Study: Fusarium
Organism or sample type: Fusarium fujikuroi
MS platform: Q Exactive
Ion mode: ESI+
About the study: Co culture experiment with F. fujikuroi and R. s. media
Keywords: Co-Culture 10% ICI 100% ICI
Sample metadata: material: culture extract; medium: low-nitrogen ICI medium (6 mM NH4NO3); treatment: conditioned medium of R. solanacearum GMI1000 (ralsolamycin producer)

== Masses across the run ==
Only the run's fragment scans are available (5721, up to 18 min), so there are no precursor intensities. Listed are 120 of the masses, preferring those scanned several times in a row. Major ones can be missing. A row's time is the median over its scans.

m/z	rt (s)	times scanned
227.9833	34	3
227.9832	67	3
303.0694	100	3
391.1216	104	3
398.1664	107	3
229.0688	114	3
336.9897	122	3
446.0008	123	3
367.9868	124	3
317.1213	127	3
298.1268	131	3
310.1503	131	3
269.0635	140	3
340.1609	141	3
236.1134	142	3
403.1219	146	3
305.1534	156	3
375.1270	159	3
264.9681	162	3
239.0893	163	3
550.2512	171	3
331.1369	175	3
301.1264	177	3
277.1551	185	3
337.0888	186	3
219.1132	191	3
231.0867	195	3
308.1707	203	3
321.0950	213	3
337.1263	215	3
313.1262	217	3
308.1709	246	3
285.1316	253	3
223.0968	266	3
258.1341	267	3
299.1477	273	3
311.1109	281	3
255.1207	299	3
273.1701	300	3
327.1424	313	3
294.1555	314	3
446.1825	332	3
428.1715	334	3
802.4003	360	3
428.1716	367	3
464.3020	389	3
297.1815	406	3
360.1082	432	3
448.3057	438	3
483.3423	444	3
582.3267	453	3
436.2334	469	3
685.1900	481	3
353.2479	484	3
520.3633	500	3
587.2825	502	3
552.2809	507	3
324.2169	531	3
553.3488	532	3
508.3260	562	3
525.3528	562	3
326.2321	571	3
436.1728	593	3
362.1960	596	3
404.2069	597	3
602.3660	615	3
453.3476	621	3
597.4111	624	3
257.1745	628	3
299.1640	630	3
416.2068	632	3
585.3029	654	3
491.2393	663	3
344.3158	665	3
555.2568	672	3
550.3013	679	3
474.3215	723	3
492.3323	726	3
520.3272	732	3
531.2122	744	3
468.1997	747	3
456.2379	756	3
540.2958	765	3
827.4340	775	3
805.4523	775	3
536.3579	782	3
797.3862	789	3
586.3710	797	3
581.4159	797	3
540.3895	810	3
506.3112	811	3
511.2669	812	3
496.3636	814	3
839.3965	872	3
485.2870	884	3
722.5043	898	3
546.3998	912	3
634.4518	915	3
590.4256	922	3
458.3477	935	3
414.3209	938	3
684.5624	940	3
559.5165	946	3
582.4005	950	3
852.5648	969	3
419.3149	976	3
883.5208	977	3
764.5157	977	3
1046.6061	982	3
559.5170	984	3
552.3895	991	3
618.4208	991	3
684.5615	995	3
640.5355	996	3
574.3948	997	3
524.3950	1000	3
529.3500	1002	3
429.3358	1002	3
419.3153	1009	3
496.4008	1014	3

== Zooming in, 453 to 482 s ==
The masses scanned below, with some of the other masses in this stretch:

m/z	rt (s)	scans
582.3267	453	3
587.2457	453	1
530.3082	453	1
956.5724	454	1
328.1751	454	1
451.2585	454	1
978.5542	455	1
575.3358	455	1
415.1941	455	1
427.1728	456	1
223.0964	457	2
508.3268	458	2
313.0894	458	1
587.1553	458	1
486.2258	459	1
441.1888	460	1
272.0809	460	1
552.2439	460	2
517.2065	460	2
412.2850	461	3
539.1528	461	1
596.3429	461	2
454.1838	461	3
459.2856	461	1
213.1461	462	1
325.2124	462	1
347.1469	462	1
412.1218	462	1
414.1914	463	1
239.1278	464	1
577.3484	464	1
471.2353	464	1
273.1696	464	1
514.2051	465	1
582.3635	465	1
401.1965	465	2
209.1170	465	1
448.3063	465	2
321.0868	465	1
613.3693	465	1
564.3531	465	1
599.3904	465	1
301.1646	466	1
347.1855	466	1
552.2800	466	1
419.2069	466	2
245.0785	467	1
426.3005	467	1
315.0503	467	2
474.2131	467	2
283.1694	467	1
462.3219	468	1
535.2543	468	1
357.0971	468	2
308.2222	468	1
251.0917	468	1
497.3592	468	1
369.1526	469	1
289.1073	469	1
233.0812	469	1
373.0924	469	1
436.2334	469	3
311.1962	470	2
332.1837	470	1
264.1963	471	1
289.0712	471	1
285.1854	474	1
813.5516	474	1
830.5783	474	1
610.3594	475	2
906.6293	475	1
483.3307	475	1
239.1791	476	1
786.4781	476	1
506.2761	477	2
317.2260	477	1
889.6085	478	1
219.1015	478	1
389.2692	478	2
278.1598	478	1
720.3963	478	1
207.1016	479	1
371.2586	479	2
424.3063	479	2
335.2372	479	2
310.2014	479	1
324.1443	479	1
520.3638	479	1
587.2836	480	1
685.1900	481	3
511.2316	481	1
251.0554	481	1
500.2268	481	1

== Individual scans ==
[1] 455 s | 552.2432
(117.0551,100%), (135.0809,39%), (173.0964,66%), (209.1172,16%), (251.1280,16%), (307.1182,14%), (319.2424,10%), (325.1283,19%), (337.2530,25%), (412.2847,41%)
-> The ion is C27H38NO11+.
Fragment ions:
337.2530 = C24H33O+
325.1283 = C16H21O7+
319.2424 = C24H31+
307.1182 = C16H19O6+
251.1280 = C14H19O4+
209.1172 = C12H17O3+
173.0964 = C12H13O+
135.0809 = C9H11O+
117.0551 = C5H9O3+

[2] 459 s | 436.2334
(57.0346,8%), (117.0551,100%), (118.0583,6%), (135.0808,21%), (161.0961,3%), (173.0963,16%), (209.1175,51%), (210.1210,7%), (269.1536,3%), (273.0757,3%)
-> C23H34NO7+; most likely C23H30O7 as [M+NH4]+. No structure assigned.
Fragment ions:
209.1175 = C12H17O3+
173.0963 = C12H13O+
135.0808 = C9H11O+
117.0551 = C5H9O3+
57.0346 = C3H5O+
Candidates for C23H30O7 [M+NH4]+, with the chance of each:
CC(=O)OCC(O)COc1ccc(C(C)(C)c2ccc(OCC(O)CO)cc2)cc1 (in silico) (0.20)
CC(=O)OC(CO)COc1ccc(C(C)(C)c2ccc(OCC(O)CO)cc2)cc1 (in silico) (0.04)
none of these (0.76)

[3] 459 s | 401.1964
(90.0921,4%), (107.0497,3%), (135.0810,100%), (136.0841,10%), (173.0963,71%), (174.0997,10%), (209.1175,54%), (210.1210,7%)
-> Elutes with scan 2, and together they fit one molecule, C23H30O7, as [M+NH4]+ there and [M+H-H2O]+ here. So this ion is probably C23H29O6+.
Fragment ions:
209.1175 = C12H17O3+
173.0963 = C12H13O+
135.0810 = C9H11O+

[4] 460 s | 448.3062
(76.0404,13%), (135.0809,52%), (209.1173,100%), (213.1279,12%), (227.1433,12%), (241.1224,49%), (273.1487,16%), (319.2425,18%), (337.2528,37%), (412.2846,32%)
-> Tentatively glycocholic acid, CC(CCC(=O)NCC(=O)O)C1CCC2C3C(O)CC4CC(O)CCC4(C)C3CC(O)C12C or a related isomer (C26H43NO6, [M+H-H2O]+).
Fragment ions:
412.2846 = C26H38NO3+ loss of 2 H2O
337.2528 = C24H33O+
319.2425 = C24H31+
273.1487 = C17H21O3+
241.1224 = C16H17O2+
227.1433 = C16H19O+
213.1279 = C15H17O+
209.1173 = C12H17O3+
135.0809 = C9H11O+
76.0404 = C2H6NO2+
Candidates for C26H43NO6 [M+H-H2O]+, with the chance of each:
glycocholic acid, CC(CCC(=O)NCC(=O)O)C1CCC2C3C(O)CC4CC(O)CCC4(C)C3CC(O)C12C (0.24)
none of these (0.76)

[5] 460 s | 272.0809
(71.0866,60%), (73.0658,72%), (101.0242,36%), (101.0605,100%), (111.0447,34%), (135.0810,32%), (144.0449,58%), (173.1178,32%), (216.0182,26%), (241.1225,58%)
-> Precursor loses C4H8 to 216.0182. Low-mass fragments fit 135.0810 C9H11O+, 111.0447 C6H7O2+, 101.0605 C5H9O2+, 101.0242 C4H5O3+. No confident formula. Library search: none.

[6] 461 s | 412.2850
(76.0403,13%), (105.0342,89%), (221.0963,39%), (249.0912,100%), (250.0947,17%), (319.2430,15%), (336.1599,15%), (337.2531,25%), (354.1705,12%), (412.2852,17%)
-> Precursor loses C2H5NO2 to 337.2531. Low-mass fragments fit 76.0403 C2H6NO2+. Formula candidates: C26H38NO3+, score 0.30. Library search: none.

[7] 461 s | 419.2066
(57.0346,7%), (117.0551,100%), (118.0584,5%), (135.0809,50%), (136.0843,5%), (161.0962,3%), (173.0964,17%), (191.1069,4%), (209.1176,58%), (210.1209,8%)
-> Elutes with scan 2, and the two masses fit one molecule, C23H30O7, as [M+NH4]+ there and [M+H]+ here. The ion is then C23H31O7+.
Fragment ions:
209.1176 = C12H17O3+
173.0964 = C12H13O+
135.0809 = C9H11O+
117.0551 = C5H9O3+
57.0346 = C3H5O+
Candidates for C23H30O7 [M+H]+, with the chance of each:
CC(=O)OCC(O)COc1ccc(C(C)(C)c2ccc(OCC(O)CO)cc2)cc1 (in silico) (0.14)
CC(=O)OC(CO)COc1ccc(C(C)(C)c2ccc(OCC(O)CO)cc2)cc1 (in silico) (0.05)
none of these (0.81)

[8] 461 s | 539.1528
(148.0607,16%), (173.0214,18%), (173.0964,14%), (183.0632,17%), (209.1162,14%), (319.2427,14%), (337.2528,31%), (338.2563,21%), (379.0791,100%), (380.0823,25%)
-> C26H28NaO11+; most likely C26H28O11 as [M+Na]+. No structure assigned.
Fragment ions:
379.0791 = C19H16NaO7+
209.1162 = C10H18NaO3+
183.0632 = C7H12NaO4+
173.0964 = C12H13O+
173.0214 = C8H6NaO3+

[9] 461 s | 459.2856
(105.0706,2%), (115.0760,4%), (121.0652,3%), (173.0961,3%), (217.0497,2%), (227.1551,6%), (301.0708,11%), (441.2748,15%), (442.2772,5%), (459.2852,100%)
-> Low-mass fragments fit 121.0652 C8H9O+, 115.0760 C6H11O2+, 105.0706 C8H9+. No confident formula. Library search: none.

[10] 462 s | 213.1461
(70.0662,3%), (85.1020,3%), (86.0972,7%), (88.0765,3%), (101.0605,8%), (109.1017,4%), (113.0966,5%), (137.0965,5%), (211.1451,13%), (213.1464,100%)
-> Low-mass fragments fit 137.0965 C9H13O+, 85.1020 C6H13+. No confident formula. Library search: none.

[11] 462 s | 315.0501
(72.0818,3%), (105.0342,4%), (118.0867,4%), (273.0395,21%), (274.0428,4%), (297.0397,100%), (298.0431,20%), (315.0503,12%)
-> Precursor loses H2O to 297.0397, C2H2O to 273.0395. Formula candidates: C16H11O7+, score 0.91. Top candidate: [M+H]+ of C16H10O7. Assuming C16H11O7+: peaks explained: 297.0397 C16H9O6+, 273.0395 C14H9O6+, 105.0342 C7H5O+. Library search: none.

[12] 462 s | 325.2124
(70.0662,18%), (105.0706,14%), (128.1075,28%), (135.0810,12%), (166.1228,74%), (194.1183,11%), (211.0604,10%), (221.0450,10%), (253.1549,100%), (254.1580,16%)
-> Best ion formula, uncertain: C17H29N2O4+.
Fragment ions:
253.1549 = C13H21N2O3+ loss of C4H8O
194.1183 = C11H16NO2+
166.1228 = C10H16NO+
135.0810 = C9H11O+
128.1075 = C7H14NO+
105.0706 = C8H9+
70.0662 = C4H8N+
Candidates for C17H28N2O4 [M+H]+, with the chance of each:
CCC(C)C(NC(=O)CN1CC2(CCCCC2)CC1=O)C(=O)O (in silico) (0.08)
CC(C)CC(NC(=O)CN1CC2(CCCCC2)CC1=O)C(=O)O (in silico) (0.05)
none of these (0.87)

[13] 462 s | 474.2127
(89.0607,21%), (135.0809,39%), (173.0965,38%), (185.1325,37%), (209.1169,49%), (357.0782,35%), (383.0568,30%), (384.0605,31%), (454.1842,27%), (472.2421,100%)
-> Best ion formula, uncertain: C25H32NO8+. A better scan would help confirm this.
Fragment ions:
209.1169 = C12H17O3+
185.1325 = C14H17+
173.0965 = C12H13O+
135.0809 = C9H11O+
89.0607 = C4H9O2+

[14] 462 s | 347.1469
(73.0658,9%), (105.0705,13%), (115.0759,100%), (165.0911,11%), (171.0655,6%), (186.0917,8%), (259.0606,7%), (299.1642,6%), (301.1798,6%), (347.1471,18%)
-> Best ion formula, uncertain: C17H24NaO6+.
Fragment ions:
347.1471 = C17H24NaO6+ (precursor)
171.0655 = C8H11O4+
165.0911 = C10H13O2+
115.0759 = C6H11O2+
105.0705 = C8H9+
73.0658 = C4H9O+

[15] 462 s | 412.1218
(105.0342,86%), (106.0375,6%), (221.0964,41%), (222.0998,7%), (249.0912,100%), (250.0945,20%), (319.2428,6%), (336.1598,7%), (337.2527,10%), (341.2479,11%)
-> Best ion formula, uncertain: C22H22NO5S+.
Fragment ions:
336.1598 = C21H22NO3+ loss of CO2S
249.0912 = C17H13O2+
221.0964 = C16H13O+
105.0342 = C7H5O+

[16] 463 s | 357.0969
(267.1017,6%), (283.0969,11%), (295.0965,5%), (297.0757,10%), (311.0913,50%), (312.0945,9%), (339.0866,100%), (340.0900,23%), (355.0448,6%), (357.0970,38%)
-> The ion is C19H17O7+.
Fragment ions:
357.0970 = C19H17O7+ (precursor)
339.0866 = C19H15O6+ loss of H2O
311.0913 = C18H15O5+ loss of CH2O2
297.0757 = C17H13O5+ loss of C2H4O2
295.0965 = C18H15O4+ loss of CH2O3
283.0969 = C17H15O4+ loss of C2H2O3
267.1017 = C17H15O3+ loss of C2H2O4

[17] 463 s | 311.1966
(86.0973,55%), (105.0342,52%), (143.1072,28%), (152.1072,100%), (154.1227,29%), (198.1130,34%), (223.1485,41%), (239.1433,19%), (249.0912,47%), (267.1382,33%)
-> The ion is C16H27N2O4+. A better scan would help confirm this.
Fragment ions:
198.1130 = C10H16NO3+
154.1227 = C9H16NO+
152.1072 = C9H14NO+
143.1072 = C8H15O2+
105.0342 = C7H5O+
86.0973 = C5H12N+

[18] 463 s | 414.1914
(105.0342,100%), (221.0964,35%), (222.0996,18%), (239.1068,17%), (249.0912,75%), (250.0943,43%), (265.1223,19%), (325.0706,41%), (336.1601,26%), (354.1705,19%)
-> C23H28NO6+; most likely C23H27NO6 as [M+H]+. No structure assigned.
Fragment ions:
354.1705 = C21H24NO4+ loss of C2H4O2
336.1601 = C21H22NO3+ loss of C2H6O3
265.1223 = C18H17O2+
249.0912 = C17H13O2+
239.1068 = C16H15O2+
221.0964 = C16H13O+
105.0342 = C7H5O+

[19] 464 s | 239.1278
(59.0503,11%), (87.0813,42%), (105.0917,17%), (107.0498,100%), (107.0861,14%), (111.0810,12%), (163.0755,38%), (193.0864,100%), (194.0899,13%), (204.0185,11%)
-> C13H19O4+; most likely C13H18O4 as [M+H]+. No structure assigned.
Fragment ions:
193.0864 = C11H13O3+ loss of C2H6O
163.0755 = C10H11O2+ loss of C3H8O2
111.0810 = C7H11O+
107.0861 = C8H11+
107.0498 = C7H7O+
105.0917 = C5H13O2+
87.0813 = C5H11O+
59.0503 = C3H7O+

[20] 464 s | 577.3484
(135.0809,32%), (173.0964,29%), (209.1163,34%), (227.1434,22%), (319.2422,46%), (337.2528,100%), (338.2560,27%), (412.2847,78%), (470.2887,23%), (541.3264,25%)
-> Best ion formula, uncertain: C31H49N2O8+.
Fragment ions:
541.3264 = C31H45N2O6+ loss of 2 H2O
470.2887 = C25H42O8+•
412.2847 = C26H38NO3+
337.2528 = C24H33O+
319.2422 = C24H31+
227.1434 = C16H19O+
173.0964 = C12H13O+
135.0809 = C9H11O+

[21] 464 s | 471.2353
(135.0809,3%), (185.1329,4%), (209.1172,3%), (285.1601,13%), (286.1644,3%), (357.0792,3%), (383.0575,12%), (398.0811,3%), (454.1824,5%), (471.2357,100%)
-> The ion is C25H36NaO7+. Another ion of the same compound would help confirm this.

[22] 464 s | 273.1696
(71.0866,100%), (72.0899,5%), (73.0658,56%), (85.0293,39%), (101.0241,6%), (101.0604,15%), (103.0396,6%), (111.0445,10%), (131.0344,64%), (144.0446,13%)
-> Best ion formula, uncertain: C14H25O5+.
Fragment ions:
131.0344 = C5H7O4+
111.0445 = C6H7O2+
103.0396 = C4H7O3+
101.0604 = C5H9O2+
101.0241 = C4H5O3+
85.0293 = C4H5O2+
73.0658 = C4H9O+
71.0866 = C5H11+

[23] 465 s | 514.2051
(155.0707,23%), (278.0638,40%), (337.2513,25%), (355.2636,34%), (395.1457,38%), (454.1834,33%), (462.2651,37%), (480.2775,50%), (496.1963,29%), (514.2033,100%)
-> Precursor loses H2O to 496.1963. Low-mass fragments fit 155.0707 C8H11O3+. No confident formula. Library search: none.

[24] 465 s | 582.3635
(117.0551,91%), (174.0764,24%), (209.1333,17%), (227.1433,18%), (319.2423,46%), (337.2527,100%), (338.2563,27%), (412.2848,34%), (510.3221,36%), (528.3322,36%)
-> Best ion formula, uncertain: C31H52NO9+.
Fragment ions:
528.3322 = C31H46NO6+ loss of 3 H2O
510.3221 = C31H44NO5+
412.2848 = C23H40O6+•
319.2423 = C24H31+
227.1433 = C16H19O+
209.1333 = C16H17+
174.0764 = C7H12NO4+
117.0551 = C5H9O3+

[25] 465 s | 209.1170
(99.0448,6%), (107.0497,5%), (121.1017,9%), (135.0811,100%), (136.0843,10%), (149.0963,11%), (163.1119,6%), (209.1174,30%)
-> The ion is C12H17O3+. May be an in-source fragment.
Fragment ions:
209.1174 = C12H17O3+ (precursor)
163.1119 = C11H15O+ loss of CH2O2
149.0963 = C10H13O+ loss of C2H4O2
135.0811 = C9H11O+ loss of C3H6O2
121.1017 = C9H13+ loss of C3H4O3
107.0497 = C7H7O+
99.0448 = C5H7O2+

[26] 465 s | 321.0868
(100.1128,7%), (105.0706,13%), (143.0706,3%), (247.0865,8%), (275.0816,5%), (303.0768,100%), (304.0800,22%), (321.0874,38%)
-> Best ion formula, uncertain: C18H13N2O4+.
Fragment ions:
321.0874 = C18H13N2O4+ (precursor)
303.0768 = C18H11N2O3+ loss of H2O
275.0816 = C17H11N2O2+ loss of CH2O2
247.0865 = C16H11N2O+ loss of C2H2O3

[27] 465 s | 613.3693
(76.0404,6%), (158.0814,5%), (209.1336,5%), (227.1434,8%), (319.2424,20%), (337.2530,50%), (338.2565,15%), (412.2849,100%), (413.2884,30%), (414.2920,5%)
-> Formula candidates: C31H53N2O10+, score 0.21. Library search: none.

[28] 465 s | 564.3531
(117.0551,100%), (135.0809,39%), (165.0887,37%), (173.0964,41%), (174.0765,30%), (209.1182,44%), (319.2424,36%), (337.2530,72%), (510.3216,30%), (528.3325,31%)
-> Precursor loses 2 H2O to 528.3325, 3 H2O to 510.3216. Low-mass fragments fit 135.0809 C9H11O+, 117.0551 C5H9O3+. No confident formula. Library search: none.

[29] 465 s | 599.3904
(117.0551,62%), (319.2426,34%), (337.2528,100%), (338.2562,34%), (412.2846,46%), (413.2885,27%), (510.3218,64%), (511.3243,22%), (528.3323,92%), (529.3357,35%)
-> Low-mass fragments fit 117.0551 C5H9O3+. No confident formula. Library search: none.

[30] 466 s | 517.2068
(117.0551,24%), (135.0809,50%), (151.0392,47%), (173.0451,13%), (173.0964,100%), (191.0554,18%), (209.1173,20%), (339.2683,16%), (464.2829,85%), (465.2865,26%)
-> C27H33O10+; most likely C27H32O10 as [M+H]+. No structure assigned.
Fragment ions:
209.1173 = C12H17O3+
191.0554 = C7H11O6+
173.0964 = C12H13O+
173.0451 = C7H9O5+
151.0392 = C8H7O3+
135.0809 = C9H11O+
117.0551 = C5H9O3+

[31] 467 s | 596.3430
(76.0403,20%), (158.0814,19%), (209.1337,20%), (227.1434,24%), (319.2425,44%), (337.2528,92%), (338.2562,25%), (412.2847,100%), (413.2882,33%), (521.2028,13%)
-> Low-mass fragments fit 76.0403 C2H6NO2+. No confident formula. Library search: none.

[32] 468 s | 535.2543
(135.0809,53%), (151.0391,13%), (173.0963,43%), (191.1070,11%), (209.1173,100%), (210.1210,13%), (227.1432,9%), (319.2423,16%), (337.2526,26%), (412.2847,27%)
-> Best ion formula, uncertain: C28H39O10+.
Fragment ions:
337.2526 = C24H33O+
319.2423 = C24H31+
227.1432 = C16H19O+
209.1173 = C12H17O3+
191.1070 = C12H15O2+
173.0963 = C12H13O+
151.0391 = C8H7O3+
135.0809 = C9H11O+

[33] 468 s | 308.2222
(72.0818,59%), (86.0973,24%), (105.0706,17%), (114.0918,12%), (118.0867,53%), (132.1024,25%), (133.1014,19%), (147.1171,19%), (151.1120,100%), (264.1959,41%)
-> C18H30NO3+; most likely C18H29NO3 as [M+H]+. No structure assigned. Likely class: Carboxylic acids and derivatives.
Fragment ions:
264.1959 = C16H26NO2+ loss of C2H4O
151.1120 = C10H15O+
147.1171 = C11H15+
133.1014 = C10H13+
132.1024 = C6H14NO2+
118.0867 = C5H12NO2+
114.0918 = C6H12NO+
105.0706 = C8H9+
86.0973 = C5H12N+
72.0818 = C4H10N+

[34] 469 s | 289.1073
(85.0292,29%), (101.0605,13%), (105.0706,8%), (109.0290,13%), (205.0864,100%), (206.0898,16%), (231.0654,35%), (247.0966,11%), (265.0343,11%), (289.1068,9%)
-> C16H17O5+; most likely C16H16O5 as [M+H]+. No structure assigned.
Fragment ions:
289.1068 = C16H17O5+ (precursor)
247.0966 = C14H15O4+ loss of C2H2O
231.0654 = C13H11O4+ loss of C3H6O
205.0864 = C12H13O3+ loss of C4H4O2
109.0290 = C6H5O2+
105.0706 = C8H9+
101.0605 = C5H9O2+
85.0292 = C4H5O2+

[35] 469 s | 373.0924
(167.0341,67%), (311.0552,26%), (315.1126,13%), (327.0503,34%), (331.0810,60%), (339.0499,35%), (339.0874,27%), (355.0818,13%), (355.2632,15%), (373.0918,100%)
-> Level 4: C19H16O8 | [M+H]+.
Fragment ions:
373.0918 = C19H17O8+ (precursor)
355.0818 = C19H15O7+ loss of H2O
339.0499 = C18H11O7+
331.0810 = C17H15O7+ loss of C2H2O
327.0503 = C17H11O7+ loss of C2H6O
311.0552 = C17H11O6+ loss of C2H6O2
167.0341 = C8H7O4+

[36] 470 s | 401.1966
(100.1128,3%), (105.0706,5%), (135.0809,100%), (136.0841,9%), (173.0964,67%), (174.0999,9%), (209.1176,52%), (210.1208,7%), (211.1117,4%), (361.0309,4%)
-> Appears at about the same time as scan 2, and the two masses fit one molecule, C23H30O7, as [M+NH4]+ there and [M+H-H2O]+ here. The ion is then C23H29O6+.
Fragment ions:
209.1176 = C12H17O3+
173.0964 = C12H13O+
135.0809 = C9H11O+
105.0706 = C8H9+

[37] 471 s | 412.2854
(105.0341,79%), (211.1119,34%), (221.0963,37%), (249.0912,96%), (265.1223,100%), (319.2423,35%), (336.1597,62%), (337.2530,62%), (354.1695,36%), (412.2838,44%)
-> C26H38NO3+; most likely C26H41NO5 as [M+H-2H2O]+. No structure assigned. A better scan would help confirm this.
Fragment ions:
412.2838 = C26H38NO3+ (precursor)
337.2530 = C24H33O+ loss of C2H5NO2
319.2423 = C24H31+ loss of C2H7NO3
221.0963 = C16H13O+
211.1119 = C15H15O+
105.0341 = C7H5O+

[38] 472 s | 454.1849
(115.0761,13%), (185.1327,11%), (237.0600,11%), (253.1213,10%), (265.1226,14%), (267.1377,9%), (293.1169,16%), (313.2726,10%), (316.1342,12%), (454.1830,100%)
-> Low-mass fragments fit 115.0761 C6H11O2+. Formula candidates: C17H32N3O9S+, score 0.14. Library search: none.

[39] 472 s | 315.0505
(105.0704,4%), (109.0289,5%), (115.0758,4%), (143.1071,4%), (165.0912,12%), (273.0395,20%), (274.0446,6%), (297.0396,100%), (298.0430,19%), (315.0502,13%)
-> Formula candidates: C16H11O7+, score 0.90. Top candidate: [M+H]+ of C16H10O7. Assuming C16H11O7+: fragment formulas: 297.0396 C16H9O6+, 273.0395 C14H9O6+, 109.0289 C6H5O2+. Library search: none.

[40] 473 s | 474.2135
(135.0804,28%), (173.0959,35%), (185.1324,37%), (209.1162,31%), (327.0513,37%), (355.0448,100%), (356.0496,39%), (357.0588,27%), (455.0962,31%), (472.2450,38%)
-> No confident formula. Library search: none.

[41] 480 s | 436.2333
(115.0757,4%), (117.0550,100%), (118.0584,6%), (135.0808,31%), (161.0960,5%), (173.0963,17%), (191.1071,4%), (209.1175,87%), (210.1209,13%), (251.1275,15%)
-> C23H34NO7+; most likely C23H30O7 as [M+NH4]+. No structure assigned. Likely class: Benzene and substituted derivatives.
Fragment ions:
251.1275 = C14H19O4+
209.1175 = C12H17O3+
191.1071 = C12H15O2+
173.0963 = C12H13O+
161.0960 = C11H13O+
135.0808 = C9H11O+
117.0550 = C5H9O3+
115.0757 = C6H11O2+
Candidates for C23H30O7 [M+NH4]+, with the chance of each:
CC(=O)OCC(O)COc1ccc(C(C)(C)c2ccc(OCC(O)CO)cc2)cc1 (in silico) (0.20)
CC(=O)OC(CO)COc1ccc(C(C)(C)c2ccc(OCC(O)CO)cc2)cc1 (in silico) (0.04)
none of these (0.76)

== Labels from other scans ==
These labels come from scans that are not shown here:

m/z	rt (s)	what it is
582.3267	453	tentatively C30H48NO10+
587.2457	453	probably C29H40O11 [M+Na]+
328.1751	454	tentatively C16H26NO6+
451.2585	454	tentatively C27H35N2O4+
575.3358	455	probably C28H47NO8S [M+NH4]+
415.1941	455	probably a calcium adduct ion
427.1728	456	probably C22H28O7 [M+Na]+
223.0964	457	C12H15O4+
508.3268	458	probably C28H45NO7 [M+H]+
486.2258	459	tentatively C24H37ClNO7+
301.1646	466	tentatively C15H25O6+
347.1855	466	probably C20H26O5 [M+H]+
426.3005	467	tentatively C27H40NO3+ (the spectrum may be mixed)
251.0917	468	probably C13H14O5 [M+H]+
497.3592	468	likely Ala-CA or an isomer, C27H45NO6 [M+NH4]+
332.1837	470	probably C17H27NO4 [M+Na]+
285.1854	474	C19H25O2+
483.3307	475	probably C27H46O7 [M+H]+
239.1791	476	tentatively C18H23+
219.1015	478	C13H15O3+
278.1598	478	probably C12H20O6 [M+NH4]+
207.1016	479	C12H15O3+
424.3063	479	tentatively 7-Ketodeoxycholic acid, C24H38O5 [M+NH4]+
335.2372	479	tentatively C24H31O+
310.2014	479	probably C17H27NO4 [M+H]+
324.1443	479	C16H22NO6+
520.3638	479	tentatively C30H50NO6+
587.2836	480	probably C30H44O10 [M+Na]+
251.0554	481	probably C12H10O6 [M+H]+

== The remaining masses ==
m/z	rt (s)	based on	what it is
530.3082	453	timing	probably [M+Na]+ of the molecule that gives 508.3268 (C28H45NO7)
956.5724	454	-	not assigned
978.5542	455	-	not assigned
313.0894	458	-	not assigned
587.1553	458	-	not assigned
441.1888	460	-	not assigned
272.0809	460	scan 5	not assigned
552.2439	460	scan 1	C27H38NO11+
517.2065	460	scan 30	probably C27H32O10 [M+H]+
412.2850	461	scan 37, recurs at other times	probably C26H41NO5 [M+H-2H2O]+ (perhaps background, or a peak's tail)
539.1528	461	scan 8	probably C26H28O11 [M+Na]+
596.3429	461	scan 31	not assigned
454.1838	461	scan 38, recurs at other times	not assigned (perhaps background, or a peak's tail)
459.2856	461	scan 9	not assigned
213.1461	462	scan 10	not assigned
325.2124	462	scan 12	tentatively C17H29N2O4+
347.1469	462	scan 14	tentatively C17H24NaO6+
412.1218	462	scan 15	tentatively C22H22NO5S+
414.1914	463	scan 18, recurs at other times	probably C23H27NO6 [M+H]+ (perhaps background, or a peak's tail)
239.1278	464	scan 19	probably C13H18O4 [M+H]+
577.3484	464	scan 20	tentatively C31H49N2O8+
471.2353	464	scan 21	probably C25H36NaO7+
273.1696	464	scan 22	tentatively C14H25O5+
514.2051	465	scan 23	not assigned
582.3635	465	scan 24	tentatively C31H52NO9+
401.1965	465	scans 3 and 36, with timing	probably [M+H-H2O]+ of the molecule that gives 419.2069 (C23H30O7)
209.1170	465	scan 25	C12H17O3+
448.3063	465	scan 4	tentatively glycocholic acid or an isomer, C26H43NO6 [M+H-H2O]+
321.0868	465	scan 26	tentatively C18H13N2O4+
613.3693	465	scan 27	not assigned
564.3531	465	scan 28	not assigned
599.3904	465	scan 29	not assigned
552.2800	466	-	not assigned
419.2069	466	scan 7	probably C23H30O7 [M+H]+
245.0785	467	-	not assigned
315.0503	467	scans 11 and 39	not assigned
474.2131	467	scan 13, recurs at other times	tentatively C25H32NO8+ (perhaps background, or a peak's tail)
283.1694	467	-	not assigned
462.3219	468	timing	probably [M+H-H2O]+ of the molecule that gives 497.3592 (likely Ala-CA or an isomer)
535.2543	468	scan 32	tentatively C28H39O10+
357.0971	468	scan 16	C19H17O7+
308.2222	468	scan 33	probably C18H29NO3 [M+H]+
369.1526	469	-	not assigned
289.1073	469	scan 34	probably C16H16O5 [M+H]+
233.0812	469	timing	probably [M+H-H2O]+ of the molecule that gives 251.0917 (C13H14O5)
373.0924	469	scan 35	probably C19H16O8 [M+H]+
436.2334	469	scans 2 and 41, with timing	probably [M+NH4]+ of the molecule that gives 419.2069 (C23H30O7)
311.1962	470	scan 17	probably C16H27N2O4+
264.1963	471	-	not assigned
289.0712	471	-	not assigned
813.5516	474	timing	probably [2M+H]+ of the molecule that gives 424.3063 (tentatively 7-Ketodeoxycholic acid)
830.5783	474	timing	probably [2M+NH4]+ of the molecule that gives 424.3063 (tentatively 7-Ketodeoxycholic acid)
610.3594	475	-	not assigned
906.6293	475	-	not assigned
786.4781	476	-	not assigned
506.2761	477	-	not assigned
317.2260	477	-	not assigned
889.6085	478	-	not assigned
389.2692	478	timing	probably [M+H-H2O]+ of the molecule that gives 424.3063 (tentatively 7-Ketodeoxycholic acid)
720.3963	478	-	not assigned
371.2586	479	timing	probably [M+H-2H2O]+ of the molecule that gives 424.3063 (tentatively 7-Ketodeoxycholic acid)
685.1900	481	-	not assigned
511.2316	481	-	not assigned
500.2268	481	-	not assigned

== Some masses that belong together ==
- At 458 s, 2 masses probably come from one molecule, C28H45NO7: 508.3268 [M+H]+ and 530.3082 [M+Na]+.
- At 466 s, 3 masses probably come from one molecule, C23H30O7: 419.2069 [M+H]+, 436.2334 [M+NH4]+ and 401.1965 [M+H-H2O]+.
- At 468 s, 2 masses probably come from one molecule, C13H14O5: 251.0917 [M+H]+ and 233.0812 [M+H-H2O]+.
- At 468 s, 2 masses probably come from one molecule, likely Ala-CA or an isomer (C27H45NO6): 497.3592 [M+NH4]+ and 462.3219 [M+H-H2O]+.
- At 479 s, 5 masses probably come from one molecule, tentatively 7-Ketodeoxycholic acid (C24H38O5): 424.3063 [M+NH4]+, 389.2692 [M+H-H2O]+, 371.2586 [M+H-2H2O]+, 813.5516 [2M+H]+ and 830.5783 [2M+NH4]+.